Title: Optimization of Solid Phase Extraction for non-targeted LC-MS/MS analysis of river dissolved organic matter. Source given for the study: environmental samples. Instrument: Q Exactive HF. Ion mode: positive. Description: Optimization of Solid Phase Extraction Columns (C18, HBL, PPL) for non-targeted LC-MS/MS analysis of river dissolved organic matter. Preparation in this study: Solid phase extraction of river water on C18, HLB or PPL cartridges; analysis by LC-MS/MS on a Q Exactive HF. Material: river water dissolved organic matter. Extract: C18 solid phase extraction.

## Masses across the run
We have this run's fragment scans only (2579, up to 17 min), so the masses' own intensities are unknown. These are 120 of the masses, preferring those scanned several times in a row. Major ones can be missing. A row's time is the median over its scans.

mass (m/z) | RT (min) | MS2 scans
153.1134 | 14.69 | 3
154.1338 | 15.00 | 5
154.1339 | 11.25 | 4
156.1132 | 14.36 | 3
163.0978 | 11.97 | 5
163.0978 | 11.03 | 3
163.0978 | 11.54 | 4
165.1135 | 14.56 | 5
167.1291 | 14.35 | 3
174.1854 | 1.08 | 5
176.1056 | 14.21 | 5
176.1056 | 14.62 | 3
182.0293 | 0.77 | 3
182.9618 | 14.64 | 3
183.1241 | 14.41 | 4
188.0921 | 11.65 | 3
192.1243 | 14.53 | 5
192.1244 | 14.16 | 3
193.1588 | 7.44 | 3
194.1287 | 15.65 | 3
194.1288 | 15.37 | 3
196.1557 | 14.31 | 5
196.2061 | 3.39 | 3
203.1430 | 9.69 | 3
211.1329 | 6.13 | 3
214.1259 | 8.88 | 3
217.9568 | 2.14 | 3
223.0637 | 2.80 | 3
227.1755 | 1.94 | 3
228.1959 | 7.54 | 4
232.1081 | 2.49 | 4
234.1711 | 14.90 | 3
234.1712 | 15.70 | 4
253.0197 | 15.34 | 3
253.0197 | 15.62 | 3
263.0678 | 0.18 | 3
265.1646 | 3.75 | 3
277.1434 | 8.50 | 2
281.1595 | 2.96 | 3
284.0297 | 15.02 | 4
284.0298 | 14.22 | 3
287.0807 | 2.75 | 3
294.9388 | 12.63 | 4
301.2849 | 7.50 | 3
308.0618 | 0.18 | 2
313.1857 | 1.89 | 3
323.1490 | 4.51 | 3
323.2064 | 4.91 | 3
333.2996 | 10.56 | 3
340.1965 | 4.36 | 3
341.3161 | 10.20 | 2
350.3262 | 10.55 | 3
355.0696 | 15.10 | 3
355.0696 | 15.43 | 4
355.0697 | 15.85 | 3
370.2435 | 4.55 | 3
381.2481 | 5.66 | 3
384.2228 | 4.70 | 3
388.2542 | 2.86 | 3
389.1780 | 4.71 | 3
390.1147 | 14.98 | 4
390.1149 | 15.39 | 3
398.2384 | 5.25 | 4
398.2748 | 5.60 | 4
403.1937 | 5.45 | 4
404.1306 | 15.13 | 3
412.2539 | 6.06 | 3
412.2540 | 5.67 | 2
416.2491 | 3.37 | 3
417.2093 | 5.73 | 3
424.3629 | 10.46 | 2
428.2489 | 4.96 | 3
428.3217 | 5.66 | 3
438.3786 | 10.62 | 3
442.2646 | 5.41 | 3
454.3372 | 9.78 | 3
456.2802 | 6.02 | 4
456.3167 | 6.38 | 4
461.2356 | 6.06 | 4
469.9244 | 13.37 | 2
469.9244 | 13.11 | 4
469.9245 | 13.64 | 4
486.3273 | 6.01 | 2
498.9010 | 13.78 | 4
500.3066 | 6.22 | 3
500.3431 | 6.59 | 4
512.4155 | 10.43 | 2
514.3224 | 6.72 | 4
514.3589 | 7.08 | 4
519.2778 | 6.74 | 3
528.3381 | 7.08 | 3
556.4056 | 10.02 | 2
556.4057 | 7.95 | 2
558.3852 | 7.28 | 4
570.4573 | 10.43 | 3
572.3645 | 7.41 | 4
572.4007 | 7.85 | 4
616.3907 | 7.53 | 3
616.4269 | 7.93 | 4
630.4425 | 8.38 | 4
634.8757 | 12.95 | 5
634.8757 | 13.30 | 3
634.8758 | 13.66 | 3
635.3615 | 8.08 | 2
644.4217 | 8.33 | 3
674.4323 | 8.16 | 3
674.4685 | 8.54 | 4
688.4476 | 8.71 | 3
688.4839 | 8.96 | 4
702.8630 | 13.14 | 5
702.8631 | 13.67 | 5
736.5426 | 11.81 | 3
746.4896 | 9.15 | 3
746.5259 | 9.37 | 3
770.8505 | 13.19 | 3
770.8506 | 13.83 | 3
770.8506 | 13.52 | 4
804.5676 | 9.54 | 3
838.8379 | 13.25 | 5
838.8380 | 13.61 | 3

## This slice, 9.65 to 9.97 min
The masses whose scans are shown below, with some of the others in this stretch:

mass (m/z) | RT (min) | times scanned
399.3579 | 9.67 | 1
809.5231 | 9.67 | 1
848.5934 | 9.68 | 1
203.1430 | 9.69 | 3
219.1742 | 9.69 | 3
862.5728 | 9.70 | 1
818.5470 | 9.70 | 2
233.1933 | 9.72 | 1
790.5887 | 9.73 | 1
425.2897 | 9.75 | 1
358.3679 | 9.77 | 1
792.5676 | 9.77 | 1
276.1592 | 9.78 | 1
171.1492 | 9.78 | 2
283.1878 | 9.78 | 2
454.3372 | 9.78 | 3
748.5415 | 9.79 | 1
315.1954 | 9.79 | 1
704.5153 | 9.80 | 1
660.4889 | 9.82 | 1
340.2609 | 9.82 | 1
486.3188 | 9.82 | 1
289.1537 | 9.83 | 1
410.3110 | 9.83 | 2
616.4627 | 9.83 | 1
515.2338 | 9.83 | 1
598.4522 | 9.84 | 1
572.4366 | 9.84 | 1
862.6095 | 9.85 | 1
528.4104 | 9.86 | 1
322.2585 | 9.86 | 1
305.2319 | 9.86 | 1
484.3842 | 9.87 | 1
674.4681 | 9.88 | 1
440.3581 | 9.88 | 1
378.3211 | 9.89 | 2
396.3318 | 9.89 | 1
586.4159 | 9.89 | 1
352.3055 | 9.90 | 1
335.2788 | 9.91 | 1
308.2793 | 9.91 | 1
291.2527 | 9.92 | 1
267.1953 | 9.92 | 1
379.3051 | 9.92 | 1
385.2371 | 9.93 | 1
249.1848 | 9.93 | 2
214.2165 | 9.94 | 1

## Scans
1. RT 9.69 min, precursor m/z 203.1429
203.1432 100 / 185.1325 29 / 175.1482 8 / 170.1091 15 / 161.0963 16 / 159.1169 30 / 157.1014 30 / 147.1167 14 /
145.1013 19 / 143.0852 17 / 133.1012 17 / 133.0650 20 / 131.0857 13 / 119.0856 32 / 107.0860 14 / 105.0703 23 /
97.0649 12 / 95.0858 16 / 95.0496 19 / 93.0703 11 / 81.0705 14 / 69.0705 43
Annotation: Ion formula C14H19O+; adduct and structure open. Estimated probability 1.00.
Assigned peaks: 203.1432: C14H19O+ (precursor) | 185.1325: C14H17+ | 175.1482: C13H19+ | 170.1091: C13H14+• | 161.0963: C11H13O+ | 159.1169: C12H15+ | 157.1014: C12H13+ | 147.1167: C11H15+ | 145.1013: C11H13+ | 143.0852: C11H11+ | 133.1012: C10H13+ | 133.0650: C9H9O+ | 131.0857: C10H11+ | 119.0856: C9H11+ | 107.0860: C8H11+ | 105.0703: C8H9+ | 97.0649: C6H9O+ | 95.0858: C7H11+ | 95.0496: C6H7O+ | 93.0703: C7H9+ | 81.0705: C6H9+ | 69.0705: C5H9+

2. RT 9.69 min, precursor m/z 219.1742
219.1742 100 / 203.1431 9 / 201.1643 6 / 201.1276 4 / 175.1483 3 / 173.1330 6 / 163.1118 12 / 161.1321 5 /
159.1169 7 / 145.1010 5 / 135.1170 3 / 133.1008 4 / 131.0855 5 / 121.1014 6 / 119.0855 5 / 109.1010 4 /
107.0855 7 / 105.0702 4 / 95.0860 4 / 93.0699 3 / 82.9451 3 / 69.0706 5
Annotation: Ion formula C15H23O+; adduct and structure open. Estimated probability 1.00.
Assigned peaks: 219.1742: C15H23O+ (precursor) | 203.1431: C14H19O+ | 201.1643: C15H21+ | 175.1483: C13H19+ | 173.1330: C13H17+ | 163.1118: C11H15O+ | 161.1321: C12H17+ | 159.1169: C12H15+ | 145.1010: C11H13+ | 135.1170: C10H15+ | 133.1008: C10H13+ | 131.0855: C10H11+ | 121.1014: C9H13+ | 119.0855: C9H11+ | 109.1010: C8H13+ | 107.0855: C8H11+ | 105.0702: C8H9+ | 95.0860: C7H11+ | 93.0699: C7H9+ | 69.0706: C5H9+

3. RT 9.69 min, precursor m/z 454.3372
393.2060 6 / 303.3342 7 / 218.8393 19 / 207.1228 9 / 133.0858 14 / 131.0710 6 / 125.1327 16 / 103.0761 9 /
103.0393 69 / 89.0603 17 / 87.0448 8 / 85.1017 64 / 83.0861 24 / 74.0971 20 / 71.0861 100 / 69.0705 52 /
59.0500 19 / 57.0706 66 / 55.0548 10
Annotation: Ion formula C22H48NO8+; adduct and structure open. Estimated probability 0.98. Class: Carboxylic acids and derivatives.
Assigned peaks: 207.1228: C9H19O5+ | 133.0858: C6H13O3+ | 131.0710: C6H11O3+ | 125.1327: C9H17+ | 103.0761: C5H11O2+ | 103.0393: C4H7O3+ | 89.0603: C4H9O2+ | 87.0448: C4H7O2+ | 85.1017: C6H13+ | 83.0861: C6H11+ | 71.0861: C5H11+ | 69.0705: C5H9+ | 59.0500: C3H7O+ | 57.0706: C4H9+ | 55.0548: C4H7+

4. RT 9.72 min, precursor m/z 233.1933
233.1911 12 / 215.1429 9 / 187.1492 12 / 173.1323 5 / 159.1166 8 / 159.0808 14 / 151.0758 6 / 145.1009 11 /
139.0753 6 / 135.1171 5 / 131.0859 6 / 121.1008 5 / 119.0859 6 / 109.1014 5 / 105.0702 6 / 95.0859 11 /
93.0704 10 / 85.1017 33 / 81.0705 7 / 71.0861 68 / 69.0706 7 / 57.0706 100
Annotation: C13H29OS+; most likely C13H28OS as [M+H]+. No structure assigned. Estimated probability 0.88.
Candidates for C13H28OS [M+H]+, with the chance of each: 1-methylsulfinyldodecane, CCCCCCCCCCCCS(C)=O: 0.47 | something else: 0.53
Assigned peaks: 233.1911: C13H29OS+ (precursor) | 109.1014: C8H13+ | 95.0859: C7H11+ | 85.1017: C6H13+ | 81.0705: C6H9+ | 71.0861: C5H11+ | 69.0706: C5H9+ | 57.0706: C4H9+

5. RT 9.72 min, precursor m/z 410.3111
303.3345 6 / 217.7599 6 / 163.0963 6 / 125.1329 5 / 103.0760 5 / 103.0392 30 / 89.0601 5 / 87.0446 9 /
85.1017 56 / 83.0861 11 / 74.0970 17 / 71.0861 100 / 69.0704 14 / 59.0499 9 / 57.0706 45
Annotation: C20H44NO7+; most likely C20H40O7 as [M+NH4]+. No structure assigned. Estimated probability 0.90.
Assigned peaks: 163.0963: C7H15O4+ | 125.1329: C9H17+ | 103.0760: C5H11O2+ | 103.0392: C4H7O3+ | 89.0601: C4H9O2+ | 87.0446: C4H7O2+ | 85.1017: C6H13+ | 83.0861: C6H11+ | 71.0861: C5H11+ | 69.0704: C5H9+ | 59.0499: C3H7O+ | 57.0706: C4H9+

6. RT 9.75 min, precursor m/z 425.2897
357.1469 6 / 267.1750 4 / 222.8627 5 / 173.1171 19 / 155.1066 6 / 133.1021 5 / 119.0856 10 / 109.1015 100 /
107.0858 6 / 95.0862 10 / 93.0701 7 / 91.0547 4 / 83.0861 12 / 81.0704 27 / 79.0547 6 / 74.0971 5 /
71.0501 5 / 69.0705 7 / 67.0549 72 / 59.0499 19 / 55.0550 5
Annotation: Ion formula C24H41O6+; adduct and structure open. Estimated probability 0.99.
Assigned peaks: 173.1171: C9H17O3+ | 155.1066: C9H15O2+ | 133.1021: C10H13+ | 119.0856: C9H11+ | 109.1015: C8H13+ | 107.0858: C8H11+ | 95.0862: C7H11+ | 93.0701: C7H9+ | 91.0547: C7H7+ | 83.0861: C6H11+ | 81.0704: C6H9+ | 79.0547: C6H7+ | 71.0501: C4H7O+ | 69.0705: C5H9+ | 67.0549: C5H7+ | 59.0499: C3H7O+ | 55.0550: C4H7+

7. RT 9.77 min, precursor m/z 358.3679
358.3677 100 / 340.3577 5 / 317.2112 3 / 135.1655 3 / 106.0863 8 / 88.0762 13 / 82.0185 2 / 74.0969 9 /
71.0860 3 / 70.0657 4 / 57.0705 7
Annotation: Ion formula C22H48NO2+; adduct and structure open. Estimated probability 1.00.
Assigned peaks: 358.3677: C22H48NO2+ (precursor) | 340.3577: C22H46NO+ | 71.0860: C5H11+ | 57.0705: C4H9+

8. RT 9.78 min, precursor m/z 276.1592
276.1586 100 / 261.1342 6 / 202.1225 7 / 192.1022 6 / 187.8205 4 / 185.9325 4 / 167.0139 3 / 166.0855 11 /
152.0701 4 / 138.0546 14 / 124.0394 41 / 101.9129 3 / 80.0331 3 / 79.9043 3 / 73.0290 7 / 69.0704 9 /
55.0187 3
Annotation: Ion formula C16H22NO3+; adduct and structure open. Estimated probability 0.99.
Assigned peaks: 276.1586: C16H22NO3+ (precursor) | 202.1225: C13H16NO+ | 192.1022: C11H14NO2+ | 166.0855: C9H12NO2+ | 152.0701: C8H10NO2+ | 138.0546: C7H8NO2+ | 124.0394: C6H6NO2+ | 73.0290: C3H5O2+ | 69.0704: C5H9+ | 55.0187: C3H3O+

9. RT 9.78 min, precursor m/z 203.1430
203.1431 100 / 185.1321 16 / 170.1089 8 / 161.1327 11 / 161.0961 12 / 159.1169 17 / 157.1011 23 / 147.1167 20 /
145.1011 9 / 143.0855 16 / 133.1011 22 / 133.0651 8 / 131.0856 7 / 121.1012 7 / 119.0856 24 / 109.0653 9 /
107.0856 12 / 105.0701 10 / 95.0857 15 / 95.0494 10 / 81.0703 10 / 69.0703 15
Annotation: Ion formula C14H19O+; adduct and structure open. Estimated probability 1.00.
Assigned peaks: 203.1431: C14H19O+ (precursor) | 185.1321: C14H17+ | 170.1089: C13H14+• | 161.1327: C12H17+ | 161.0961: C11H13O+ | 159.1169: C12H15+ | 157.1011: C12H13+ | 147.1167: C11H15+ | 145.1011: C11H13+ | 143.0855: C11H11+ | 133.1011: C10H13+ | 133.0651: C9H9O+ | 131.0856: C10H11+ | 121.1012: C9H13+ | 119.0856: C9H11+ | 109.0653: C7H9O+ | 107.0856: C8H11+ | 105.0701: C8H9+ | 95.0857: C7H11+ | 95.0494: C6H7O+ | 81.0703: C6H9+ | 69.0703: C5H9+

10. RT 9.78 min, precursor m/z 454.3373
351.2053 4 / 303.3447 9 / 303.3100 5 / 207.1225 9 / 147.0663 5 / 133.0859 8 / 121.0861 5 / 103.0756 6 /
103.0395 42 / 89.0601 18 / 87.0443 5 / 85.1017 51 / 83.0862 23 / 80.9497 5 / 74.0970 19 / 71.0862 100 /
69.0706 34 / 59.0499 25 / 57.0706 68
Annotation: C22H48NO8+; most likely C22H44O8 as [M+NH4]+. No structure assigned. Estimated probability 0.98. Class: Carboxylic acids and derivatives.
Candidates for C22H44O8 [M+NH4]+, with the chance of each: CCCCCCCCCCOCCOCCOCCOCCOCCOCC(=O)O: 0.14 | something else: 0.86
Assigned peaks: 207.1225: C9H19O5+ | 147.0663: C6H11O4+ | 133.0859: C6H13O3+ | 121.0861: C5H13O3+ | 103.0756: C5H11O2+ | 103.0395: C4H7O3+ | 89.0601: C4H9O2+ | 87.0443: C4H7O2+ | 85.1017: C6H13+ | 83.0862: C6H11+ | 71.0862: C5H11+ | 69.0706: C5H9+ | 59.0499: C3H7O+ | 57.0706: C4H9+

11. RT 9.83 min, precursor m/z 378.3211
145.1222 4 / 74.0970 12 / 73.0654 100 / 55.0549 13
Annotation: Ion formula C20H44NO5+; adduct and structure open. Estimated probability 0.98.
Candidates, with the chance of each: 1,6,11,16,21-pentaoxacyclopentacosane, C1CCOCCCCOCCCCOCCCCOCCCCOC1 as [M+NH4]+: 0.49 | 4-[4-[4-[4-(4-aminobutoxy)butoxy]butoxy]butoxy]butan-1-ol, NCCCCOCCCCOCCCCOCCCCOCCCCO as [M+H]+: 0.06 | something else: 0.45
Assigned peaks: 145.1222: C8H17O2+ | 73.0654: C4H9O+ | 55.0549: C4H7+

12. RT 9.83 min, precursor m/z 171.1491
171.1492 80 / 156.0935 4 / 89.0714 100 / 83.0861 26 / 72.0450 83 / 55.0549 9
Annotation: C9H19N2O+; most likely C9H18N2O as [M+H]+. No structure assigned. Estimated probability 0.90.
Candidates for C9H18N2O [M+H]+, with the chance of each: 3-Cyclohexyl-1,1-dimethylurea, CN(C)C(=O)NC1CCCCC1: 0.24 | something else: 0.76
Assigned peaks: 171.1492: C9H19N2O+ (precursor) | 89.0714: C3H9N2O+ | 83.0861: C6H11+ | 72.0450: C3H6NO+ | 55.0549: C4H7+

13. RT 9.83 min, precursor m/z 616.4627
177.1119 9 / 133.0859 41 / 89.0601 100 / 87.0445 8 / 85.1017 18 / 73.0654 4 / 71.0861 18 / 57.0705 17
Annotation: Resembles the [M+NH4]+ spectrum of Polidocanol (CCCCCCCCCCCCOCCOCCOCCOCCOCCOCCOCCOCCOCCO, m/z 600.4681); the precursor differs by +O. Likely C30H62O11, observed as [M+NH4]+. Probably an extra oxygen (hydroxylated or oxidized form); the site is not known. The formula is firmer than the structure.
Assigned peaks: 177.1119: C8H17O4+ | 133.0859: C6H13O3+ | 89.0601: C4H9O2+ | 87.0445: C4H7O2+ | 85.1017: C6H13+ | 73.0654: C4H9O+ | 71.0861: C5H11+ | 57.0705: C4H9+

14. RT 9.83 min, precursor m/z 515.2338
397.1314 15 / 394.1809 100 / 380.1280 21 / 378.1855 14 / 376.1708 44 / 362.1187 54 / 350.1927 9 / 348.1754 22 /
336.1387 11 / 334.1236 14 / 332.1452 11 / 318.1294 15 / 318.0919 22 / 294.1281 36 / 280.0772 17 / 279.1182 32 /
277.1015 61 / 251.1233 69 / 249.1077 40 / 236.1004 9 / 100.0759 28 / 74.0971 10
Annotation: By mass alone: 100.0759 C5H10NO+.

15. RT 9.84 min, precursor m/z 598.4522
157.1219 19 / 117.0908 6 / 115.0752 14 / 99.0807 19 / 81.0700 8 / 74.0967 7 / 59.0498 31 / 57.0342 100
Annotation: C30H64NO10+; most likely C30H60O10 as [M+NH4]+. No structure assigned. Estimated probability 0.95. Class: Organooxygen compounds.
Candidates for C30H60O10 [M+NH4]+, with the chance of each: C=CCOCC(C)OCC(C)OCC(C)OCC(C)OCC(C)OCC(C)OCC(C)OCC(C)OCC(C)O (in silico): 0.18 | C=CCOC(C)COC(C)COC(C)COC(C)COC(C)COC(C)COC(C)COC(C)COC(C)CO (in silico): 0.05 | something else: 0.77
Assigned peaks: 157.1219: C9H17O2+ | 117.0908: C6H13O2+ | 115.0752: C6H11O2+ | 99.0807: C6H11O+ | 81.0700: C6H9+ | 59.0498: C3H7O+ | 57.0342: C3H5O+

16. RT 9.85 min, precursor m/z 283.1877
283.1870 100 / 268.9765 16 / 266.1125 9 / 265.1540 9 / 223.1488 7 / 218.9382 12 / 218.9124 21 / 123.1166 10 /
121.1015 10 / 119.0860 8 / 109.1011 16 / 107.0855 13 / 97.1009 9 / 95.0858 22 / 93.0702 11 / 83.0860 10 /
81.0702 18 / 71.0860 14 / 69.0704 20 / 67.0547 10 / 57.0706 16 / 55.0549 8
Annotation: C14H28NaO4+; most likely C14H28O4 as [M+Na]+. No structure assigned. Another ion of the same compound would help confirm this. Estimated probability 0.75.
Assigned peaks: 283.1870: C14H28NaO4+ (precursor) | 123.1166: C9H15+ | 121.1015: C9H13+ | 119.0860: C9H11+ | 109.1011: C8H13+ | 107.0855: C8H11+ | 97.1009: C7H13+ | 95.0858: C7H11+ | 93.0702: C7H9+ | 83.0860: C6H11+ | 81.0702: C6H9+ | 71.0860: C5H11+ | 69.0704: C5H9+ | 67.0547: C5H7+ | 57.0706: C4H9+ | 55.0549: C4H7+

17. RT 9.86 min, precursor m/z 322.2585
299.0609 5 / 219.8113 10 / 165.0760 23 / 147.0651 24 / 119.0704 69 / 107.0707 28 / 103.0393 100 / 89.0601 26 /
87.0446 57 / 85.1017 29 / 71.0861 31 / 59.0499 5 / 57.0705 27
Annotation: C16H36NO5+; most likely C16H32O5 as [M+NH4]+. No structure assigned. Estimated probability 0.95.
Candidates for C16H32O5 [M+NH4]+, with the chance of each: 2-[2-(2-decoxyethoxy)ethoxy]acetic acid, CCCCCCCCCCOCCOCCOCC(=O)O (in silico): 0.13 | something else: 0.87
Assigned peaks: 165.0760: C6H13O5+ | 147.0651: C6H11O4+ | 119.0704: C5H11O3+ | 107.0707: C4H11O3+ | 103.0393: C4H7O3+ | 89.0601: C4H9O2+ | 87.0446: C4H7O2+ | 85.1017: C6H13+ | 71.0861: C5H11+ | 59.0499: C3H7O+ | 57.0705: C4H9+

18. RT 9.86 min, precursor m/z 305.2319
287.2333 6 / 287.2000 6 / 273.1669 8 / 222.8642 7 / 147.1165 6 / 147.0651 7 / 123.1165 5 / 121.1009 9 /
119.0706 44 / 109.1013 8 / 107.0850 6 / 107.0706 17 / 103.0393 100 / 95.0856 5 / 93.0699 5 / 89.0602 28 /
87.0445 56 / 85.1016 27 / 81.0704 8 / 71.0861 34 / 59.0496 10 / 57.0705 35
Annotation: Appears at about the same time as scan 17, and together they fit one molecule, C16H32O5, as [M+NH4]+ there and [M+H]+ here. So this ion is probably C16H33O5+.
Assigned peaks: 147.1165: C11H15+ | 147.0651: C6H11O4+ | 123.1165: C9H15+ | 121.1009: C9H13+ | 119.0706: C5H11O3+ | 109.1013: C8H13+ | 107.0850: C8H11+ | 107.0706: C4H11O3+ | 103.0393: C4H7O3+ | 95.0856: C7H11+ | 93.0699: C7H9+ | 89.0602: C4H9O2+ | 87.0445: C4H7O2+ | 85.1016: C6H13+ | 81.0704: C6H9+ | 71.0861: C5H11+ | 59.0496: C3H7O+ | 57.0705: C4H9+

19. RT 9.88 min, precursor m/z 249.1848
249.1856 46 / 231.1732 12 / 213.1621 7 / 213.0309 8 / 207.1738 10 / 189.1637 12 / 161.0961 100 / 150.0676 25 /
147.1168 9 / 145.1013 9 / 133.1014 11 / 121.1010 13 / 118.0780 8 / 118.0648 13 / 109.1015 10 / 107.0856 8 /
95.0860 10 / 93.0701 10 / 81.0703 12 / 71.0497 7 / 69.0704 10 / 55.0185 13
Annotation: Ion formula C16H25O2+; adduct and structure open. Estimated probability 1.00.
Assigned peaks: 249.1856: C16H25O2+ (precursor) | 207.1738: C14H23O+ | 189.1637: C14H21+ | 161.0961: C11H13O+ | 150.0676: C9H10O2+• | 147.1168: C11H15+ | 145.1013: C11H13+ | 133.1014: C10H13+ | 121.1010: C9H13+ | 109.1015: C8H13+ | 107.0856: C8H11+ | 95.0860: C7H11+ | 93.0701: C7H9+ | 81.0703: C6H9+ | 71.0497: C4H7O+ | 69.0704: C5H9+ | 55.0185: C3H3O+

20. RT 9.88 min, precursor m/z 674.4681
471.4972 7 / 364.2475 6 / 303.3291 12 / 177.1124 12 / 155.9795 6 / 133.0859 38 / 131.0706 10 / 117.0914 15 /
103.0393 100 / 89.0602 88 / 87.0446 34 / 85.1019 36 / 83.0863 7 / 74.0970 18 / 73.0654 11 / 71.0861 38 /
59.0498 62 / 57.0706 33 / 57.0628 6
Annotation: Tentatively CCCCCCCCCCOCCOCCOCCOCCOCCOCCOCCOCCOCCOCCOCC(=O)O or a related isomer (C32H64O13, [M+NH4]+). Estimated probability 0.62.
Assigned peaks: 364.2475: C21H34NO4+ | 177.1124: C8H17O4+ | 133.0859: C6H13O3+ | 131.0706: C6H11O3+ | 117.0914: C6H13O2+ | 103.0393: C4H7O3+ | 89.0602: C4H9O2+ | 87.0446: C4H7O2+ | 85.1019: C6H13+ | 83.0863: C6H11+ | 73.0654: C4H9O+ | 71.0861: C5H11+ | 59.0498: C3H7O+ | 57.0706: C4H9+

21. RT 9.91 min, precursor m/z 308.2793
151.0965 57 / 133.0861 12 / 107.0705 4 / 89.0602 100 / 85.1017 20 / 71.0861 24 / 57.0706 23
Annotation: C16H38NO4+; most likely C16H34O4 as [M+NH4]+. No structure assigned. Estimated probability 0.96. Class: Organooxygen compounds.
Candidates for C16H34O4 [M+NH4]+, with the chance of each: 2-[2-(2-decoxyethoxy)ethoxy]ethanol, CCCCCCCCCCOCCOCCOCCO: 0.49 | 2-[2-[2-(8-methylnonoxy)ethoxy]ethoxy]ethanol, CC(C)CCCCCCCOCCOCCOCCO: 0.14 | 2-[2-[2-(3-methylnonoxy)ethoxy]ethoxy]ethanol, CCCCCCC(C)CCOCCOCCOCCO: 0.06 | 2-[2-[2-(7-methylnonoxy)ethoxy]ethoxy]ethanol, CCC(C)CCCCCCOCCOCCOCCO: 0.04 | something else: 0.27
Assigned peaks: 151.0965: C6H15O4+ | 107.0705: C4H11O3+ | 85.1017: C6H13+ | 71.0861: C5H11+ | 57.0706: C4H9+

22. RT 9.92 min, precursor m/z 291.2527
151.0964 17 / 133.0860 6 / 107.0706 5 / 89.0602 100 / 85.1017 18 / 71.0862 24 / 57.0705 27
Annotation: Appears at about the same time as scan 21, and together they fit one molecule, C16H34O4, as [M+NH4]+ there and [M+H]+ here. Tentatively 2-[2-(2-decoxyethoxy)ethoxy]ethanol, CCCCCCCCCCOCCOCCOCCO or a related isomer (C16H34O4, [M+H]+). Estimated probability 0.54. Class: Organooxygen compounds.
Assigned peaks: 151.0964: C6H15O4+ | 107.0706: C4H11O3+ | 85.1017: C6H13+ | 71.0862: C5H11+ | 57.0705: C4H9+

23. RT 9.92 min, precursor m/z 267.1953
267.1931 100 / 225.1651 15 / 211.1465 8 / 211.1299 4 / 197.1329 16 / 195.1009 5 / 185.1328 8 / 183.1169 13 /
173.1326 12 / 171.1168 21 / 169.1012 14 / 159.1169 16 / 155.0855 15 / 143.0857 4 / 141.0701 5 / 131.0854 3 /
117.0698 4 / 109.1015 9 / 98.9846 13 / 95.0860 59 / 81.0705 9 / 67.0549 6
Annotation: By mass alone: 109.1015 C8H13+, 95.0860 C7H11+. Ranked ion formulas (unconfirmed): C16H27O3+, score 0.26.

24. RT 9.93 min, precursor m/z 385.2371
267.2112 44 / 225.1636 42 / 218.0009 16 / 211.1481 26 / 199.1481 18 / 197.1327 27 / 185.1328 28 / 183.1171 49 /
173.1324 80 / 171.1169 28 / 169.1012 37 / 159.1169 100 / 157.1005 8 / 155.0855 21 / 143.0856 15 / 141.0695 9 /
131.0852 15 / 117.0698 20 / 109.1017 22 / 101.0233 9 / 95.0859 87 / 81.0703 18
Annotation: Ion formula C24H33O4+; adduct and structure open. Estimated probability 1.00.
Assigned peaks: 267.2112: C20H27+ | 225.1636: C17H21+ | 211.1481: C16H19+ | 199.1481: C15H19+ | 197.1327: C15H17+ | 185.1328: C14H17+ | 183.1171: C14H15+ | 173.1324: C13H17+ | 171.1169: C13H15+ | 169.1012: C13H13+ | 159.1169: C12H15+ | 157.1005: C12H13+ | 155.0855: C12H11+ | 143.0856: C11H11+ | 141.0695: C11H9+ | 131.0852: C10H11+ | 117.0698: C9H9+ | 109.1017: C8H13+ | 101.0233: C4H5O3+ | 95.0859: C7H11+ | 81.0703: C6H9+

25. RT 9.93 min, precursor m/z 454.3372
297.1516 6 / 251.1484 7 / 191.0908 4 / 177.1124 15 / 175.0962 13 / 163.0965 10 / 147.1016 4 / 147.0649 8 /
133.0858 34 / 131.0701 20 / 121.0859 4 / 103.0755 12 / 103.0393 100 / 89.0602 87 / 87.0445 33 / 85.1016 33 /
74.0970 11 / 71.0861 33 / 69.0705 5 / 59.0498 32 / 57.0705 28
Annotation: Tentatively CCCCCCCCCCOCCOCCOCCOCCOCCOCC(=O)O or a related isomer (C22H44O8, [M+NH4]+). Estimated probability 0.54. Class: Carboxylic acids and derivatives.
Assigned peaks: 251.1484: C11H23O6+ | 191.0908: C8H15O5+ | 177.1124: C8H17O4+ | 175.0962: C8H15O4+ | 163.0965: C7H15O4+ | 147.1016: C7H15O3+ | 147.0649: C6H11O4+ | 133.0858: C6H13O3+ | 131.0701: C6H11O3+ | 121.0859: C5H13O3+ | 103.0755: C5H11O2+ | 103.0393: C4H7O3+ | 89.0602: C4H9O2+ | 87.0445: C4H7O2+ | 85.1016: C6H13+ | 71.0861: C5H11+ | 69.0705: C5H9+ | 59.0498: C3H7O+ | 57.0705: C4H9+

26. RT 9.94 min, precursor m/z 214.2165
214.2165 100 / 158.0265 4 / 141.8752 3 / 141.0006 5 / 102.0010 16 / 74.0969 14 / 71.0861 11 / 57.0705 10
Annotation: C13H28NO+; most likely C13H27NO as [M+H]+. No structure assigned. Estimated probability 0.82.
Assigned peaks: 214.2165: C13H28NO+ (precursor) | 74.0969: C4H12N+ | 71.0861: C5H11+ | 57.0705: C4H9+

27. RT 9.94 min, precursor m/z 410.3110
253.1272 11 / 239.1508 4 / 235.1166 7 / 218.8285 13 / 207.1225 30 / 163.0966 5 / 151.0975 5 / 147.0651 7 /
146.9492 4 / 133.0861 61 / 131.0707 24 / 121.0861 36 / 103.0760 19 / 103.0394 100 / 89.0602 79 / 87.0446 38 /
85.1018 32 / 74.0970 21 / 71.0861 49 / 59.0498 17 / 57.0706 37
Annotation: Ion formula C20H44NO7+; adduct and structure open. Estimated probability 0.99. Class: Carboxylic acids and derivatives.
Assigned peaks: 207.1225: C9H19O5+ | 163.0966: C7H15O4+ | 151.0975: C6H15O4+ | 147.0651: C6H11O4+ | 133.0861: C6H13O3+ | 131.0707: C6H11O3+ | 121.0861: C5H13O3+ | 103.0760: C5H11O2+ | 103.0394: C4H7O3+ | 89.0602: C4H9O2+ | 87.0446: C4H7O2+ | 85.1018: C6H13+ | 71.0861: C5H11+ | 59.0498: C3H7O+ | 57.0706: C4H9+

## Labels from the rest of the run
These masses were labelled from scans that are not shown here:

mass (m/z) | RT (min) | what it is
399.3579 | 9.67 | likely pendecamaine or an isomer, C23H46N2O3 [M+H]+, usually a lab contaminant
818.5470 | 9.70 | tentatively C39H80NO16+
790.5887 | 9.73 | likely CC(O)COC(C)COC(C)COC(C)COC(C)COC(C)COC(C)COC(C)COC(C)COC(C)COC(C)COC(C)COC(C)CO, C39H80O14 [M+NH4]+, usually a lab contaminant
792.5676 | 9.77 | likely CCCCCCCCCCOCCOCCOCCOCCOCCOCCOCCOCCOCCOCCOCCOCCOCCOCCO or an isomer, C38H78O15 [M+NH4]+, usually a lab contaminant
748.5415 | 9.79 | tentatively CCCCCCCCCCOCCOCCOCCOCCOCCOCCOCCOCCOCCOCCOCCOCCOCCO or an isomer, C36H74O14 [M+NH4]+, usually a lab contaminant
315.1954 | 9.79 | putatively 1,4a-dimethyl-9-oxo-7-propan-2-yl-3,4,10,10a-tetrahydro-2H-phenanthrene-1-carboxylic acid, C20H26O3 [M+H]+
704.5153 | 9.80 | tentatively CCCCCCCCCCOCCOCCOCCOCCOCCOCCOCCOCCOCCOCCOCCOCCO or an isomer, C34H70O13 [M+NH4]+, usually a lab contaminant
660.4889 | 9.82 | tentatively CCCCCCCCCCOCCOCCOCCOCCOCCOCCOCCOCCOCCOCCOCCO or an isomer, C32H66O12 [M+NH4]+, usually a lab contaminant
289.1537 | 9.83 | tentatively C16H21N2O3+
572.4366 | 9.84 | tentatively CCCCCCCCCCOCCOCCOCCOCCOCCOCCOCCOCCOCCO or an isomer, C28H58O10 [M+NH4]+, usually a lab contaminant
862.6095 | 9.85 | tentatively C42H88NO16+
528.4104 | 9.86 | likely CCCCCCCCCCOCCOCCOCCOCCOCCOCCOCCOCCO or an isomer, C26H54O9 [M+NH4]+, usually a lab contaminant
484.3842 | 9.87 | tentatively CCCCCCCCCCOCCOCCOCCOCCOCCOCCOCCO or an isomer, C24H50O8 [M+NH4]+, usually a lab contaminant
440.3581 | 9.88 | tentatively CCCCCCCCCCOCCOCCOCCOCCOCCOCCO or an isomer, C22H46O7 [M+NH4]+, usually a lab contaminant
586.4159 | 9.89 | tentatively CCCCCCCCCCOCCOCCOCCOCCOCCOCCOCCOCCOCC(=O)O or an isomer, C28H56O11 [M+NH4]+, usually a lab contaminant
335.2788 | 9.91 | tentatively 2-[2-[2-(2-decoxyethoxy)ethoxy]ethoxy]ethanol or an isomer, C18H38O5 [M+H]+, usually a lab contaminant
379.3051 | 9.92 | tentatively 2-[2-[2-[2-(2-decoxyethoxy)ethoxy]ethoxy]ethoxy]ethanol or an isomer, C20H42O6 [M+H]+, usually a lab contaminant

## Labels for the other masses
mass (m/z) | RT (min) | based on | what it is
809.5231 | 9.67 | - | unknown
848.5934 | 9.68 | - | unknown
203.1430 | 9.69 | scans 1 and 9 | C14H19O+
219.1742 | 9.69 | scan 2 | C15H23O+
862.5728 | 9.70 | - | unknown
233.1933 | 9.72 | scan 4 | probably C13H28OS [M+H]+
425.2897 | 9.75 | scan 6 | C24H41O6+
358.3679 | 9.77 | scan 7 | C22H48NO2+
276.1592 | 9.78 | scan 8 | C16H22NO3+
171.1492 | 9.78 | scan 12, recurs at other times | probably C9H18N2O [M+H]+ (perhaps background, or a peak's tail)
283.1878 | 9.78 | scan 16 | probably C14H28O4 [M+Na]+
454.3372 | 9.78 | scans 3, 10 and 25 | tentatively CCCCCCCCCCOCCOCCOCCOCCOCCOCC(=O)O or an isomer, C22H44O8 [M+NH4]+, usually a lab contaminant
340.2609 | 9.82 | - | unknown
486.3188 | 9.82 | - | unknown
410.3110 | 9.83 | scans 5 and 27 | probably C20H40O7 [M+NH4]+
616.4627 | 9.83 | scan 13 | probably C30H62O11 [M+NH4]+, in a PEG-type series, so probably a contaminant
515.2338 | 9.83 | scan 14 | unknown
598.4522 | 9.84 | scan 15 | probably C30H60O10 [M+NH4]+
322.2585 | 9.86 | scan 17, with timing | probably [M+NH4]+ of the molecule that gives 305.2319 (C16H32O5)
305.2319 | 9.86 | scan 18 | probably C16H32O5 [M+H]+
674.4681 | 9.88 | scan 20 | tentatively CCCCCCCCCCOCCOCCOCCOCCOCCOCCOCCOCCOCCOCCOCC(=O)O or an isomer, C32H64O13 [M+NH4]+, usually a lab contaminant
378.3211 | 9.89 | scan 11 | C20H44NO5+
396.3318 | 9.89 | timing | probably [M+NH4]+ of the molecule that gives 379.3051 (C20H42O6), usually a lab contaminant
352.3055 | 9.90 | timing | probably [M+NH4]+ of the molecule that gives 335.2788 (C18H38O5), usually a lab contaminant
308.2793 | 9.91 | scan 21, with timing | probably [M+NH4]+ of the molecule that gives 291.2527 (tentatively 2-[2-(2-decoxyethoxy)ethoxy]ethanol or an isomer), usually a lab contaminant
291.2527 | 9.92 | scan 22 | tentatively 2-[2-(2-decoxyethoxy)ethoxy]ethanol or an isomer, C16H34O4 [M+H]+, usually a lab contaminant
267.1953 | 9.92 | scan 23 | unknown
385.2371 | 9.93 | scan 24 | C24H33O4+
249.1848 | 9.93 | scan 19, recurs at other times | C16H25O2+ (perhaps background, or a peak's tail)
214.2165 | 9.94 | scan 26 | probably C13H27NO [M+H]+

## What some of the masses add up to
- At 9.86 min, 2 masses probably come from one molecule, C16H32O5: 305.2319 [M+H]+ and 322.2585 [M+NH4]+.
- At 9.91 min, 2 masses probably come from one molecule, tentatively 2-[2-[2-(2-decoxyethoxy)ethoxy]ethoxy]ethanol or an isomer (C18H38O5), usually a lab contaminant: 335.2788 [M+H]+ and 352.3055 [M+NH4]+.
- At 9.92 min, 2 masses probably come from one molecule, tentatively 2-[2-(2-decoxyethoxy)ethoxy]ethanol or an isomer (C16H34O4), usually a lab contaminant: 291.2527 [M+H]+ and 308.2793 [M+NH4]+.
- At 9.92 min, 2 masses probably come from one molecule, tentatively 2-[2-[2-[2-(2-decoxyethoxy)ethoxy]ethoxy]ethoxy]ethanol or an isomer (C20H42O6), usually a lab contaminant: 379.3051 [M+H]+ and 396.3318 [M+NH4]+.